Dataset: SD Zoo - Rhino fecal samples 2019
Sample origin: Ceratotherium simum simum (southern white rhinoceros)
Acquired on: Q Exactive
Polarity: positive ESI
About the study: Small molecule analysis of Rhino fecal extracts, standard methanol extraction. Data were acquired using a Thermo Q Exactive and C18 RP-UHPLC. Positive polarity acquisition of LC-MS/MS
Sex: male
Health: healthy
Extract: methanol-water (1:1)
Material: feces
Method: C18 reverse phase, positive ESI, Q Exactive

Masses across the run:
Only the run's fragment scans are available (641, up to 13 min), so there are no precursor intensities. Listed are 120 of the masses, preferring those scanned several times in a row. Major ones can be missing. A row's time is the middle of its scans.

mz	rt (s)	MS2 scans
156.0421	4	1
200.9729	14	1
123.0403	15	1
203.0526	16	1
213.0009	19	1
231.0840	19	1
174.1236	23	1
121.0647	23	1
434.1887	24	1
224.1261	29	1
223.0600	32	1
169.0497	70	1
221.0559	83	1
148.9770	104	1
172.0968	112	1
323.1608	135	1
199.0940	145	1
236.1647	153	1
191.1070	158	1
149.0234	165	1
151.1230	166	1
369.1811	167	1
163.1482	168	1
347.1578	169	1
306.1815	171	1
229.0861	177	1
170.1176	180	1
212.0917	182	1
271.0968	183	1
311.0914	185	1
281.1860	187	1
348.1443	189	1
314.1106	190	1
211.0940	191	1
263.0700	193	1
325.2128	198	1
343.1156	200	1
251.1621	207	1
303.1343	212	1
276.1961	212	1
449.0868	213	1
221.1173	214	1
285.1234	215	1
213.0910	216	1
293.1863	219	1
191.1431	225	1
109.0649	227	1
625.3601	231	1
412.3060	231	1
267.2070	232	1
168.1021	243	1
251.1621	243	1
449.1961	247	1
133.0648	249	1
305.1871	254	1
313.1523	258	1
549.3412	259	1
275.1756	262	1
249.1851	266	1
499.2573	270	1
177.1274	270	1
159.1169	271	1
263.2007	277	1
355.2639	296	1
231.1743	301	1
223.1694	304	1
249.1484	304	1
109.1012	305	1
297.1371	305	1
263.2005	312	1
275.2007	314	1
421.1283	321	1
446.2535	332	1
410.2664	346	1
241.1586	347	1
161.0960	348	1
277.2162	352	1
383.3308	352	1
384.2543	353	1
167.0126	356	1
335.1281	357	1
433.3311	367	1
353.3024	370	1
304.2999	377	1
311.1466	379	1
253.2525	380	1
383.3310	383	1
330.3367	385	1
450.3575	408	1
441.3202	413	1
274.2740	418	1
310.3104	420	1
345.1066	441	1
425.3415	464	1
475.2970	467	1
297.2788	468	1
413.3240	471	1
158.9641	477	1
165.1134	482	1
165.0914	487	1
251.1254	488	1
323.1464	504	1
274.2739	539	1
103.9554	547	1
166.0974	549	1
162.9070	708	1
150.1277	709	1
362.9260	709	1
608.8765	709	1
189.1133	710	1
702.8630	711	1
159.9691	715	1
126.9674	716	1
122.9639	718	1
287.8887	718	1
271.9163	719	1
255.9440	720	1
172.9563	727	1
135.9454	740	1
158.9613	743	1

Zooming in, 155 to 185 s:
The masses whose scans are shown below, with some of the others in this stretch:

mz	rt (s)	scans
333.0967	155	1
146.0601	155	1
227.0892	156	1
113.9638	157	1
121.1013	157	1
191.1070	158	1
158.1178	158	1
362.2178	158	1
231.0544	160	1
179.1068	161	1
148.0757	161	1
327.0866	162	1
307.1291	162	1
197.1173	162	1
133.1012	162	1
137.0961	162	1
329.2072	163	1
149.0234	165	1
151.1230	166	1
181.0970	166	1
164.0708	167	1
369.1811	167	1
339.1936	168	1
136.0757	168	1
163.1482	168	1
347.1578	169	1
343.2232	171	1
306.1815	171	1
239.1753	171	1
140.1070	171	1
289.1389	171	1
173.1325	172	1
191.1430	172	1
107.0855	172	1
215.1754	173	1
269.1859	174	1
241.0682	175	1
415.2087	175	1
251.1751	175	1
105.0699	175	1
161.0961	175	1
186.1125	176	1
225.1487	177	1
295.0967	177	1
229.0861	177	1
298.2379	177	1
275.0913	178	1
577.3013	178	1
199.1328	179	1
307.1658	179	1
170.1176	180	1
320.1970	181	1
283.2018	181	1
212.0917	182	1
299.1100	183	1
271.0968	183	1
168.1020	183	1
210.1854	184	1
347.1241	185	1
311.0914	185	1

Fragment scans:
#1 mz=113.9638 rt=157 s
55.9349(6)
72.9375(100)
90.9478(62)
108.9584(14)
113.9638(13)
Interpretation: Probably not a sample metabolite as such: iron adduct ion, FeC2H4NO+.

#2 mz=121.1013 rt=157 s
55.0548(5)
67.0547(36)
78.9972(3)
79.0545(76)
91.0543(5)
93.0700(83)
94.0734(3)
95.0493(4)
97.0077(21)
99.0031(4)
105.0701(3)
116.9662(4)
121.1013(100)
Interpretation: Composition C9H13+; not identified further.
Peak formulas, by exact mass:
121.1013 C9H13+ (precursor)
93.0700 C7H9+
91.0543 C7H7+
79.0545 C6H7+
67.0547 C5H7+
55.0548 C4H7+

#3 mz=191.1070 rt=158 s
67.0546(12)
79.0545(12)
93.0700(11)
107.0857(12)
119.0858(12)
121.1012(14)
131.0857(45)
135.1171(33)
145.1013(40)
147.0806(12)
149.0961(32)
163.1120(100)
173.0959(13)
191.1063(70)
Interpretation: Composition C12H15O2+; not identified further.
Peak formulas, by exact mass:
191.1063 C12H15O2+ (precursor)
173.0959 C12H13O+
163.1120 C11H15O+
149.0961 C10H13O+
147.0806 C10H11O+
145.1013 C11H13+
135.1171 C10H15+
131.0857 C10H11+
121.1012 C9H13+
119.0858 C9H11+
107.0857 C8H11+
93.0700 C7H9+
79.0545 C6H7+
67.0546 C5H7+

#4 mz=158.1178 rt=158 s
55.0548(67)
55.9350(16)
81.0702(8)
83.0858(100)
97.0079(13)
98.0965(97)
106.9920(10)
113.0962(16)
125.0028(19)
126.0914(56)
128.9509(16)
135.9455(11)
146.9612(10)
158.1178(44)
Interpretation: C8H16NO2+; most likely C8H15NO2 as [M+H]+. No structure assigned.
Peak formulas, by exact mass:
158.1178 C8H16NO2+ (precursor)
126.0914 C7H12NO+
113.0962 C7H13O+
98.0965 C6H12N+
83.0858 C6H11+
81.0702 C6H9+
55.0548 C4H7+

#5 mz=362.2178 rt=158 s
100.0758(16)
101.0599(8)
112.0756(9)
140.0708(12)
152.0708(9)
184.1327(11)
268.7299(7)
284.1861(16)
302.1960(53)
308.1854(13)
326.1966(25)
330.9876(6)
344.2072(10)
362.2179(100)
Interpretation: C17H32NO7+; most likely C17H31NO7 as [M+H]+. No structure assigned.
Peak formulas, by exact mass:
362.2179 C17H32NO7+ (precursor)
344.2072 C17H30NO6+
326.1966 C17H28NO5+
308.1854 C17H26NO4+
302.1960 C15H28NO5+
284.1861 C15H26NO4+
184.1327 C10H18NO2+
152.0708 C8H10NO2+
140.0708 C7H10NO2+
112.0756 C6H10NO+
101.0599 C5H9O2+
100.0758 C5H10NO+

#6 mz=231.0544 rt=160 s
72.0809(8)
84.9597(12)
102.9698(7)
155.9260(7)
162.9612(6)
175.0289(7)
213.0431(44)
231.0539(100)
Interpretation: Likely metal adduct ion. A better scan would help confirm this.

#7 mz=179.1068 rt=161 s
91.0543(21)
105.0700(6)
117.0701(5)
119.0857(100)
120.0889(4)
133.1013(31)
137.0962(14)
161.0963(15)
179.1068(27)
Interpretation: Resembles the [M+H-H2O]+ spectrum of 3-hydroxy-4,6-nonadienoic acid (CCC=CC=CC(O)CC(=O)O, m/z 153.0910); the precursor differs by +C2H2. That gives C11H15O2+. Probably C2H2 more (two carbons and a double bond); the site is not known. Treat the relationship as a lead only.
Peak formulas, by exact mass:
179.1068 C11H15O2+ (precursor)
161.0963 C11H13O+
137.0962 C9H13O+
133.1013 C10H13+
119.0857 C9H11+
117.0701 C9H9+
105.0700 C8H9+
91.0543 C7H7+

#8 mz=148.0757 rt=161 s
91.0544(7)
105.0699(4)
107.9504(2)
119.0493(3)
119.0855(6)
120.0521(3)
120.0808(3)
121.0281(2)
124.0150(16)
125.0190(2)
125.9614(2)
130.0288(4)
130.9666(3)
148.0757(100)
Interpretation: Best ion formula, uncertain: C9H10NO+.

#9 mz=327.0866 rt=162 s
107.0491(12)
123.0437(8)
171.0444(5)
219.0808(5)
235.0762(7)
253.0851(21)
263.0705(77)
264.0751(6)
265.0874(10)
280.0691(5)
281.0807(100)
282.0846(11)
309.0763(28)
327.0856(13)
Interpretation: C18H15O6+; most likely C18H14O6 as [M+H]+. No structure assigned.
Peak formulas, by exact mass:
327.0856 C18H15O6+ (precursor)
309.0763 C18H13O5+
281.0807 C17H13O4+
263.0705 C17H11O3+
253.0851 C16H13O3+
235.0762 C16H11O2+
219.0808 C16H11O+
171.0444 C11H7O2+
123.0437 C7H7O2+
107.0491 C7H7O+

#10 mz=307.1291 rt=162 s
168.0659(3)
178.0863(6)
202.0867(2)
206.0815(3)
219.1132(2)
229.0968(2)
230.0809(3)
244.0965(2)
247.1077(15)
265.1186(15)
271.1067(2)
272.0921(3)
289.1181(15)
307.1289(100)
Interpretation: C15H19N2O5+; most likely C15H18N2O5 as [M+H]+. No structure assigned.
Peak formulas, by exact mass:
307.1289 C15H19N2O5+ (precursor)
289.1181 C15H17N2O4+
272.0921 C15H14NO4+
265.1186 C13H17N2O4+
247.1077 C13H15N2O3+
244.0965 C14H14NO3+
230.0809 C13H12NO3+
229.0968 C13H13N2O2+
219.1132 C12H15N2O2+
206.0815 C11H12NO3+
202.0867 C12H12NO2+
178.0863 C10H12NO2+
168.0659 C8H10NO3+

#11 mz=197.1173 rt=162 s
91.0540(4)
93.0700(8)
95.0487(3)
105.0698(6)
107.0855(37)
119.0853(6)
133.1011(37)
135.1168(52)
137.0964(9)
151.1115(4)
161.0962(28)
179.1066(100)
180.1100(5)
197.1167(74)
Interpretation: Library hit: Loliolide; C11H16O3; [M+H]+; C12=CC(=O)OC1(C)CC(O)CC2(C)C. Class: Benzofurans.
Peak formulas, by exact mass:
197.1167 C11H17O3+ (precursor)
179.1066 C11H15O2+
161.0962 C11H13O+
151.1115 C10H15O+
137.0964 C9H13O+
135.1168 C10H15+
133.1011 C10H13+
119.0853 C9H11+
107.0855 C8H11+
105.0698 C8H9+
95.0487 C6H7O+
93.0700 C7H9+
91.0540 C7H7+

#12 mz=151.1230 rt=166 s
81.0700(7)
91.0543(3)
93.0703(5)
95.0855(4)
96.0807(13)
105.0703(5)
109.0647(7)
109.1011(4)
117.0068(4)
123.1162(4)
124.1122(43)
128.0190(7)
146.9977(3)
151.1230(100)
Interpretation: Composition C9H15N2+; not identified further.
Peak formulas, by exact mass:
151.1230 C9H15N2+ (precursor)
124.1122 C8H14N+
109.1011 C8H13+
105.0703 C8H9+
96.0807 C6H10N+
95.0855 C7H11+
93.0703 C7H9+
91.0543 C7H7+
81.0700 C6H9+

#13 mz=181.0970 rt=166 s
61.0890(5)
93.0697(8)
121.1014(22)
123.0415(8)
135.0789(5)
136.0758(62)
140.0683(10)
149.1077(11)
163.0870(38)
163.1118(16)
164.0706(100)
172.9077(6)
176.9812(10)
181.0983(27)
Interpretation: Composition C9H13N2O2+; not identified further.
Peak formulas, by exact mass:
181.0983 C9H13N2O2+ (precursor)
164.0706 C9H10NO2+
163.0870 C9H11N2O+
136.0758 C8H10NO+
93.0697 C7H9+

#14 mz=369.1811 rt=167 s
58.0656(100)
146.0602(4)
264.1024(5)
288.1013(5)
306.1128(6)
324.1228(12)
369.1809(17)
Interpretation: C21H25N2O4+; most likely C21H24N2O4 as [M+H]+. No structure assigned.
Peak formulas, by exact mass:
369.1809 C21H25N2O4+ (precursor)
324.1228 C19H18NO4+
306.1128 C19H16NO3+
288.1013 C19H14NO2+
264.1024 C17H14NO2+
146.0602 C9H8NO+
58.0656 C3H8N+

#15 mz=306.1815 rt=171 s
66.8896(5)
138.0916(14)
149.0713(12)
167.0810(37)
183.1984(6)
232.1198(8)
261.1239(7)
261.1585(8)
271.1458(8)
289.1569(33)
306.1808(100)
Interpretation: Best ion formula, uncertain: C16H24N3O3+.
Peak formulas, by exact mass:
306.1808 C16H24N3O3+ (precursor)
261.1239 C14H17N2O3+
232.1198 C13H16N2O2+•
167.0810 C8H11N2O2+
149.0713 C8H9N2O+
138.0916 C8H12NO+

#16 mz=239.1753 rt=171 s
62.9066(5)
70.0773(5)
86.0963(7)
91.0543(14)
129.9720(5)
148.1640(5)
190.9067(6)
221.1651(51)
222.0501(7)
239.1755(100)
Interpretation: Composition C13H23N2O2+; not identified further.
Peak formulas, by exact mass:
239.1755 C13H23N2O2+ (precursor)
221.1651 C13H21N2O+
91.0543 C7H7+
86.0963 C5H12N+

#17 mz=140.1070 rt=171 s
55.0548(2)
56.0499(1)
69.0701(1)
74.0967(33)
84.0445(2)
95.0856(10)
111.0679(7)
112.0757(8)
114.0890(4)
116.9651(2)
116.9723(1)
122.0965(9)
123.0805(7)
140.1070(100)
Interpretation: Composition C8H14NO+; not identified further.
Peak formulas, by exact mass:
140.1070 C8H14NO+ (precursor)
123.0805 C8H11O+
122.0965 C8H12N+
112.0757 C6H10NO+
95.0856 C7H11+
84.0445 C4H6NO+
74.0967 C4H12N+
55.0548 C4H7+

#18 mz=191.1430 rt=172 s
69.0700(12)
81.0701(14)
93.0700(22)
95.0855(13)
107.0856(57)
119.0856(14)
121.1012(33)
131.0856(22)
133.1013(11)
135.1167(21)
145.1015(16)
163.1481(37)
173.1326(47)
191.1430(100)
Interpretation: Composition C13H19O+; not identified further.
Peak formulas, by exact mass:
191.1430 C13H19O+ (precursor)
173.1326 C13H17+
163.1481 C12H19+
145.1015 C11H13+
135.1167 C10H15+
133.1013 C10H13+
131.0856 C10H11+
121.1012 C9H13+
119.0856 C9H11+
107.0856 C8H11+
95.0855 C7H11+
93.0700 C7H9+
81.0701 C6H9+
69.0700 C5H9+

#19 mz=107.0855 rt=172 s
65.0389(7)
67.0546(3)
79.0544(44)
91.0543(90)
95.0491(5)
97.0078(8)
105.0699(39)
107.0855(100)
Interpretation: Composition C8H11+; not identified further.
Peak formulas, by exact mass:
107.0855 C8H11+ (precursor)
91.0543 C7H7+
79.0544 C6H7+
65.0389 C5H5+

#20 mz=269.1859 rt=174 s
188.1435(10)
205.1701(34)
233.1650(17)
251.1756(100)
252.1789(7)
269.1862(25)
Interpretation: Composition C14H25N2O3+; not identified further.
Peak formulas, by exact mass:
269.1862 C14H25N2O3+ (precursor)
251.1756 C14H23N2O2+
233.1650 C14H21N2O+
205.1701 C13H21N2+
188.1435 C13H18N+

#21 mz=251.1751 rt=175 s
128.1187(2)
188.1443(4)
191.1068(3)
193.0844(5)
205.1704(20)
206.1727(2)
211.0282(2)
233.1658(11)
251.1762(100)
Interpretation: Best ion formula, uncertain: C14H23N2O2+.
Peak formulas, by exact mass:
251.1762 C14H23N2O2+ (precursor)
233.1658 C14H21N2O+
205.1704 C13H21N2+
191.1068 C12H15O2+
188.1443 C13H18N+

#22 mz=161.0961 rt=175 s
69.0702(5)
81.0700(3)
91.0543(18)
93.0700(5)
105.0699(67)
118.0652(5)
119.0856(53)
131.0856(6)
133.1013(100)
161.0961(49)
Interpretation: Composition C11H13O+; not identified further.
Peak formulas, by exact mass:
161.0961 C11H13O+ (precursor)
133.1013 C10H13+
131.0856 C10H11+
119.0856 C9H11+
105.0699 C8H9+
93.0700 C7H9+
91.0543 C7H7+
69.0702 C5H9+

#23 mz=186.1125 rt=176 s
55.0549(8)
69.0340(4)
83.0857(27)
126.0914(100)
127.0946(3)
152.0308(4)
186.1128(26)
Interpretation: C9H16NO3+; most likely C9H15NO3 as [M+H]+. No structure assigned.
Peak formulas, by exact mass:
186.1128 C9H16NO3+ (precursor)
126.0914 C7H12NO+
83.0857 C6H11+
55.0549 C4H7+

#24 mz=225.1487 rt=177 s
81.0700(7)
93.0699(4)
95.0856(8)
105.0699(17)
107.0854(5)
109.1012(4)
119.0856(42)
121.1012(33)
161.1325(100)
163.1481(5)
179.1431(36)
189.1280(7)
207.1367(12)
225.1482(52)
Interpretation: C13H21O3+; most likely C13H20O3 as [M+H]+. No structure assigned.
Peak formulas, by exact mass:
225.1482 C13H21O3+ (precursor)
189.1280 C13H17O+
179.1431 C12H19O+
163.1481 C12H19+
161.1325 C12H17+
121.1012 C9H13+
119.0856 C9H11+
107.0854 C8H11+
105.0699 C8H9+
95.0856 C7H11+
81.0700 C6H9+

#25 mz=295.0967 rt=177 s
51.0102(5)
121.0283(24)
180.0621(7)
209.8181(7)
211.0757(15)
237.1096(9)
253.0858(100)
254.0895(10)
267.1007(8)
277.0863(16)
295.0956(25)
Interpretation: Composition C18H15O4+; not identified further.
Peak formulas, by exact mass:
295.0956 C18H15O4+ (precursor)
277.0863 C18H13O3+
253.0858 C16H13O3+
211.0757 C14H11O2+
121.0283 C7H5O2+

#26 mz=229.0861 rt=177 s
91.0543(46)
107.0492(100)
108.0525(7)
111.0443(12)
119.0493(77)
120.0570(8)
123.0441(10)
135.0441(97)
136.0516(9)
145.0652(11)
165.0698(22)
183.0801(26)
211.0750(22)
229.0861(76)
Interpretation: Composition C14H13O3+; not identified further. Class: Stilbenes.
Peak formulas, by exact mass:
229.0861 C14H13O3+ (precursor)
211.0750 C14H11O2+
183.0801 C13H11O+
165.0698 C13H9+
145.0652 C10H9O+
135.0441 C8H7O2+
123.0441 C7H7O2+
119.0493 C8H7O+
111.0443 C6H7O2+
107.0492 C7H7O+
91.0543 C7H7+

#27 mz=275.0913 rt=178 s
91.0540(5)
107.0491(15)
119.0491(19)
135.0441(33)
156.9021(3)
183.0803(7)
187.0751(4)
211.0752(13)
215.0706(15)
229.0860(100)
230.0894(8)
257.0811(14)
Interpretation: C15H15O5+; most likely C15H14O5 as [M+H]+. No structure assigned. Class: Stilbenes.
Peak formulas, by exact mass:
257.0811 C15H13O4+
229.0860 C14H13O3+
215.0706 C13H11O3+
211.0752 C14H11O2+
183.0803 C13H11O+
135.0441 C8H7O2+
119.0491 C8H7O+
107.0491 C7H7O+
91.0540 C7H7+

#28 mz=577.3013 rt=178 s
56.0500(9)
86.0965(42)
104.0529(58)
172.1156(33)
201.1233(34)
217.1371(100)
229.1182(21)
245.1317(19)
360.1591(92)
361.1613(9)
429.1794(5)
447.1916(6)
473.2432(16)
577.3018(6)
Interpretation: C24H45N6O8S+; most likely C24H44N6O8S as [M+H]+. No structure assigned.
Peak formulas, by exact mass:
577.3018 C24H45N6O8S+ (precursor)
473.2432 C21H37N4O6S+
447.1916 C18H31N4O7S+
429.1794 C18H29N4O6S+
360.1591 C15H26N3O5S+
229.1182 C10H17N2O4+
217.1371 C10H21N2OS+
201.1233 C9H17N2O3+
172.1156 C9H18NS+
104.0529 C4H10NS+
86.0965 C5H12N+
56.0500 C3H6N+

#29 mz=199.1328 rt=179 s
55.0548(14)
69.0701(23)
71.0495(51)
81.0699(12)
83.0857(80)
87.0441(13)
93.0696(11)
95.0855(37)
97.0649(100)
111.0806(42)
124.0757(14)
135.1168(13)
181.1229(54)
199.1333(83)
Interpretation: Composition C11H19O3+; not identified further.
Peak formulas, by exact mass:
199.1333 C11H19O3+ (precursor)
181.1229 C11H17O2+
135.1168 C10H15+
111.0806 C7H11O+
97.0649 C6H9O+
95.0855 C7H11+
93.0696 C7H9+
87.0441 C4H7O2+
83.0857 C6H11+
81.0699 C6H9+
71.0495 C4H7O+
69.0701 C5H9+
55.0548 C4H7+

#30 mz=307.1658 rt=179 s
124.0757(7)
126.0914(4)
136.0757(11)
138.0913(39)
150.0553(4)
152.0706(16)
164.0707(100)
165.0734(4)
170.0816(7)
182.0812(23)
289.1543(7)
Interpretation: Composition C16H23N2O4+; not identified further.
Peak formulas, by exact mass:
289.1543 C16H21N2O3+
182.0812 C9H12NO3+
170.0816 C8H12NO3+
164.0707 C9H10NO2+
152.0706 C8H10NO2+
138.0913 C8H12NO+
136.0757 C8H10NO+
124.0757 C7H10NO+

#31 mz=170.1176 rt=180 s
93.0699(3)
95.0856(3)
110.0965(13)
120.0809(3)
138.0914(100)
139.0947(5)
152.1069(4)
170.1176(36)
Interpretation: C9H16NO2+; most likely C9H15NO2 as [M+H]+. No structure assigned.
Peak formulas, by exact mass:
170.1176 C9H16NO2+ (precursor)
152.1069 C9H14NO+
138.0914 C8H12NO+
110.0965 C7H12N+

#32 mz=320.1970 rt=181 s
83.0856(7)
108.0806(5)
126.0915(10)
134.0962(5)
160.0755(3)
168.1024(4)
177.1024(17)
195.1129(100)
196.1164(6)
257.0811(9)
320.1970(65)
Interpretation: Best formula C17H25N3O3 as [M+H]+; not identified further.
Peak formulas, by exact mass:
320.1970 C17H26N3O3+ (precursor)
195.1129 C10H15N2O2+
177.1024 C10H13N2O+
168.1024 C9H14NO2+
134.0962 C9H12N+
126.0915 C7H12NO+
108.0806 C7H10N+
83.0856 C6H11+

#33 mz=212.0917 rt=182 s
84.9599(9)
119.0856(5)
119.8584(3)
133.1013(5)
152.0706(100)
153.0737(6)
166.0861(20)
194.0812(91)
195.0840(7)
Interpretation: C10H14NO4+; most likely C10H13NO4 as [M+H]+. No structure assigned.
Ranked candidates for C10H13NO4 [M+H]+:
3-[4-(2-carboxyethyl)-1H-pyrrol-3-yl]propanoic acid, O=C(O)CCc1c[nH]cc1CCC(=O)O: 0.24
3-[4-(carboxymethyl)-5-methyl-1H-pyrrol-3-yl]propanoic acid, Cc1[nH]cc(CCC(=O)O)c1CC(=O)O: 0.04
Farinomalein, CC(C)C1=CC(=O)N(CCC(=O)O)C1=O: 0.03
not listed: 0.69
Peak formulas, by exact mass:
194.0812 C10H12NO3+
166.0861 C9H12NO2+
152.0706 C8H10NO2+
119.0856 C9H11+

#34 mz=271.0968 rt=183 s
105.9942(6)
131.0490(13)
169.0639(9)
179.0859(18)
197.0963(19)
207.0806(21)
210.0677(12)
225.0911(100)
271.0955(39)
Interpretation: C16H15O4+; most likely C16H14O4 as [M+H]+. No structure assigned.
Ranked candidates for C16H14O4 [M+H]+:
2-(6-hydroxy-9H-xanthen-3-yl)propanoic acid, CC(C(=O)O)c1ccc2c(c1)Oc1cc(O)ccc1C2: 0.15
O=C(O)Cc1cc(O)cc(C=Cc2ccc(O)cc2)c1: 0.08
2-[3-(3-hydroxybenzoyl)phenyl]propanoic acid, CC(C(=O)O)c1cccc(C(=O)c2cccc(O)c2)c1: 0.03
not listed: 0.74
Peak formulas, by exact mass:
271.0955 C16H15O4+ (precursor)
225.0911 C15H13O2+
210.0677 C14H10O2+•
207.0806 C15H11O+
197.0963 C14H13O+
179.0859 C14H11+
169.0639 C12H9O+
131.0490 C9H7O+

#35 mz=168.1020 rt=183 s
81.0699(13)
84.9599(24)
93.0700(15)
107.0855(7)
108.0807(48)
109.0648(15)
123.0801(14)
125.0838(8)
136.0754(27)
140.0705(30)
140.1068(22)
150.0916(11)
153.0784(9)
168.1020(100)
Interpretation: Composition C9H14NO2+; not identified further.
Peak formulas, by exact mass:
168.1020 C9H14NO2+ (precursor)
153.0784 C8H11NO2+•
150.0916 C9H12NO+
140.1068 C8H14NO+
140.0705 C7H10NO2+
136.0754 C8H10NO+
123.0801 C8H11O+
109.0648 C7H9O+
108.0807 C7H10N+
107.0855 C8H11+
93.0700 C7H9+
81.0699 C6H9+

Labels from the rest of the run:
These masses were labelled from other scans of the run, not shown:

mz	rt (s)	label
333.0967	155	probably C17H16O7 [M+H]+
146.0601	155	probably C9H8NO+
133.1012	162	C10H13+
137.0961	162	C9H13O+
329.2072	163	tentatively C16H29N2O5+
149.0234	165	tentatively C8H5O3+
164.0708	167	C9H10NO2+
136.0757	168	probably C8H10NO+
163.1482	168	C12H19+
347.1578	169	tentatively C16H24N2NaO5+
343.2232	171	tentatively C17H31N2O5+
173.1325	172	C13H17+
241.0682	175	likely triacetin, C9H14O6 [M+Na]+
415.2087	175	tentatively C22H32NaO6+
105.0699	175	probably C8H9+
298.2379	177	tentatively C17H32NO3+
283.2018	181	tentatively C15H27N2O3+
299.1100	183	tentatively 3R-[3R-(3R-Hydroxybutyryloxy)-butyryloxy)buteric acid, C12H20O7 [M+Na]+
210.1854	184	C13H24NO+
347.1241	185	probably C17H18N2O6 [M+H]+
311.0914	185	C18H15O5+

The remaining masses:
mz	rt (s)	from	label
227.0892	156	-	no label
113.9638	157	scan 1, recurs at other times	probably an iron adduct ion (perhaps background, or a peak's tail)
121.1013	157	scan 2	C9H13+
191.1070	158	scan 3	C12H15O2+
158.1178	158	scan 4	probably C8H15NO2 [M+H]+
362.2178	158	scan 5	probably C17H31NO7 [M+H]+
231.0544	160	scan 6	probably a metal adduct ion
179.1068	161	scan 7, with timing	probably [M+H-H2O]+ of the molecule that gives 197.1173 (putatively Loliolide)
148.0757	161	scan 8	tentatively C9H10NO+
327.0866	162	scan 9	probably C18H14O6 [M+H]+
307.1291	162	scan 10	probably C15H18N2O5 [M+H]+
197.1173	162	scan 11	putatively Loliolide, C11H16O3 [M+H]+
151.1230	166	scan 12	C9H15N2+
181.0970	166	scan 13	C9H13N2O2+
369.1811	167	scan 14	probably C21H24N2O4 [M+H]+
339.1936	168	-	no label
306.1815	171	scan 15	tentatively C16H24N3O3+
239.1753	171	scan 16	C13H23N2O2+
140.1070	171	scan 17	C8H14NO+
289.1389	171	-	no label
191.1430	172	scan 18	C13H19O+
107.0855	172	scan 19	C8H11+
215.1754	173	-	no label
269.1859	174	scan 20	C14H25N2O3+
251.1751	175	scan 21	tentatively C14H23N2O2+
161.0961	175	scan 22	C11H13O+
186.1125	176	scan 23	probably C9H15NO3 [M+H]+
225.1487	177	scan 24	probably C13H20O3 [M+H]+
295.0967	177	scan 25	C18H15O4+
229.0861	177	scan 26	C14H13O3+
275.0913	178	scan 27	probably C15H14O5 [M+H]+
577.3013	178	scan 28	probably C24H44N6O8S [M+H]+
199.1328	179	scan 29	C11H19O3+
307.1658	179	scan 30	C16H23N2O4+
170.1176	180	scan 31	probably C9H15NO2 [M+H]+
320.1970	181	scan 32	probably C17H25N3O3 [M+H]+
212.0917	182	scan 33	probably C10H13NO4 [M+H]+
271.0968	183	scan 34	probably C16H14O4 [M+H]+
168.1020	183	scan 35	C9H14NO2+

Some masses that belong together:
- At 162 s, 2 masses probably come from one molecule, putatively Loliolide (C11H16O3): 197.1173 [M+H]+ and 179.1068 [M+H-H2O]+.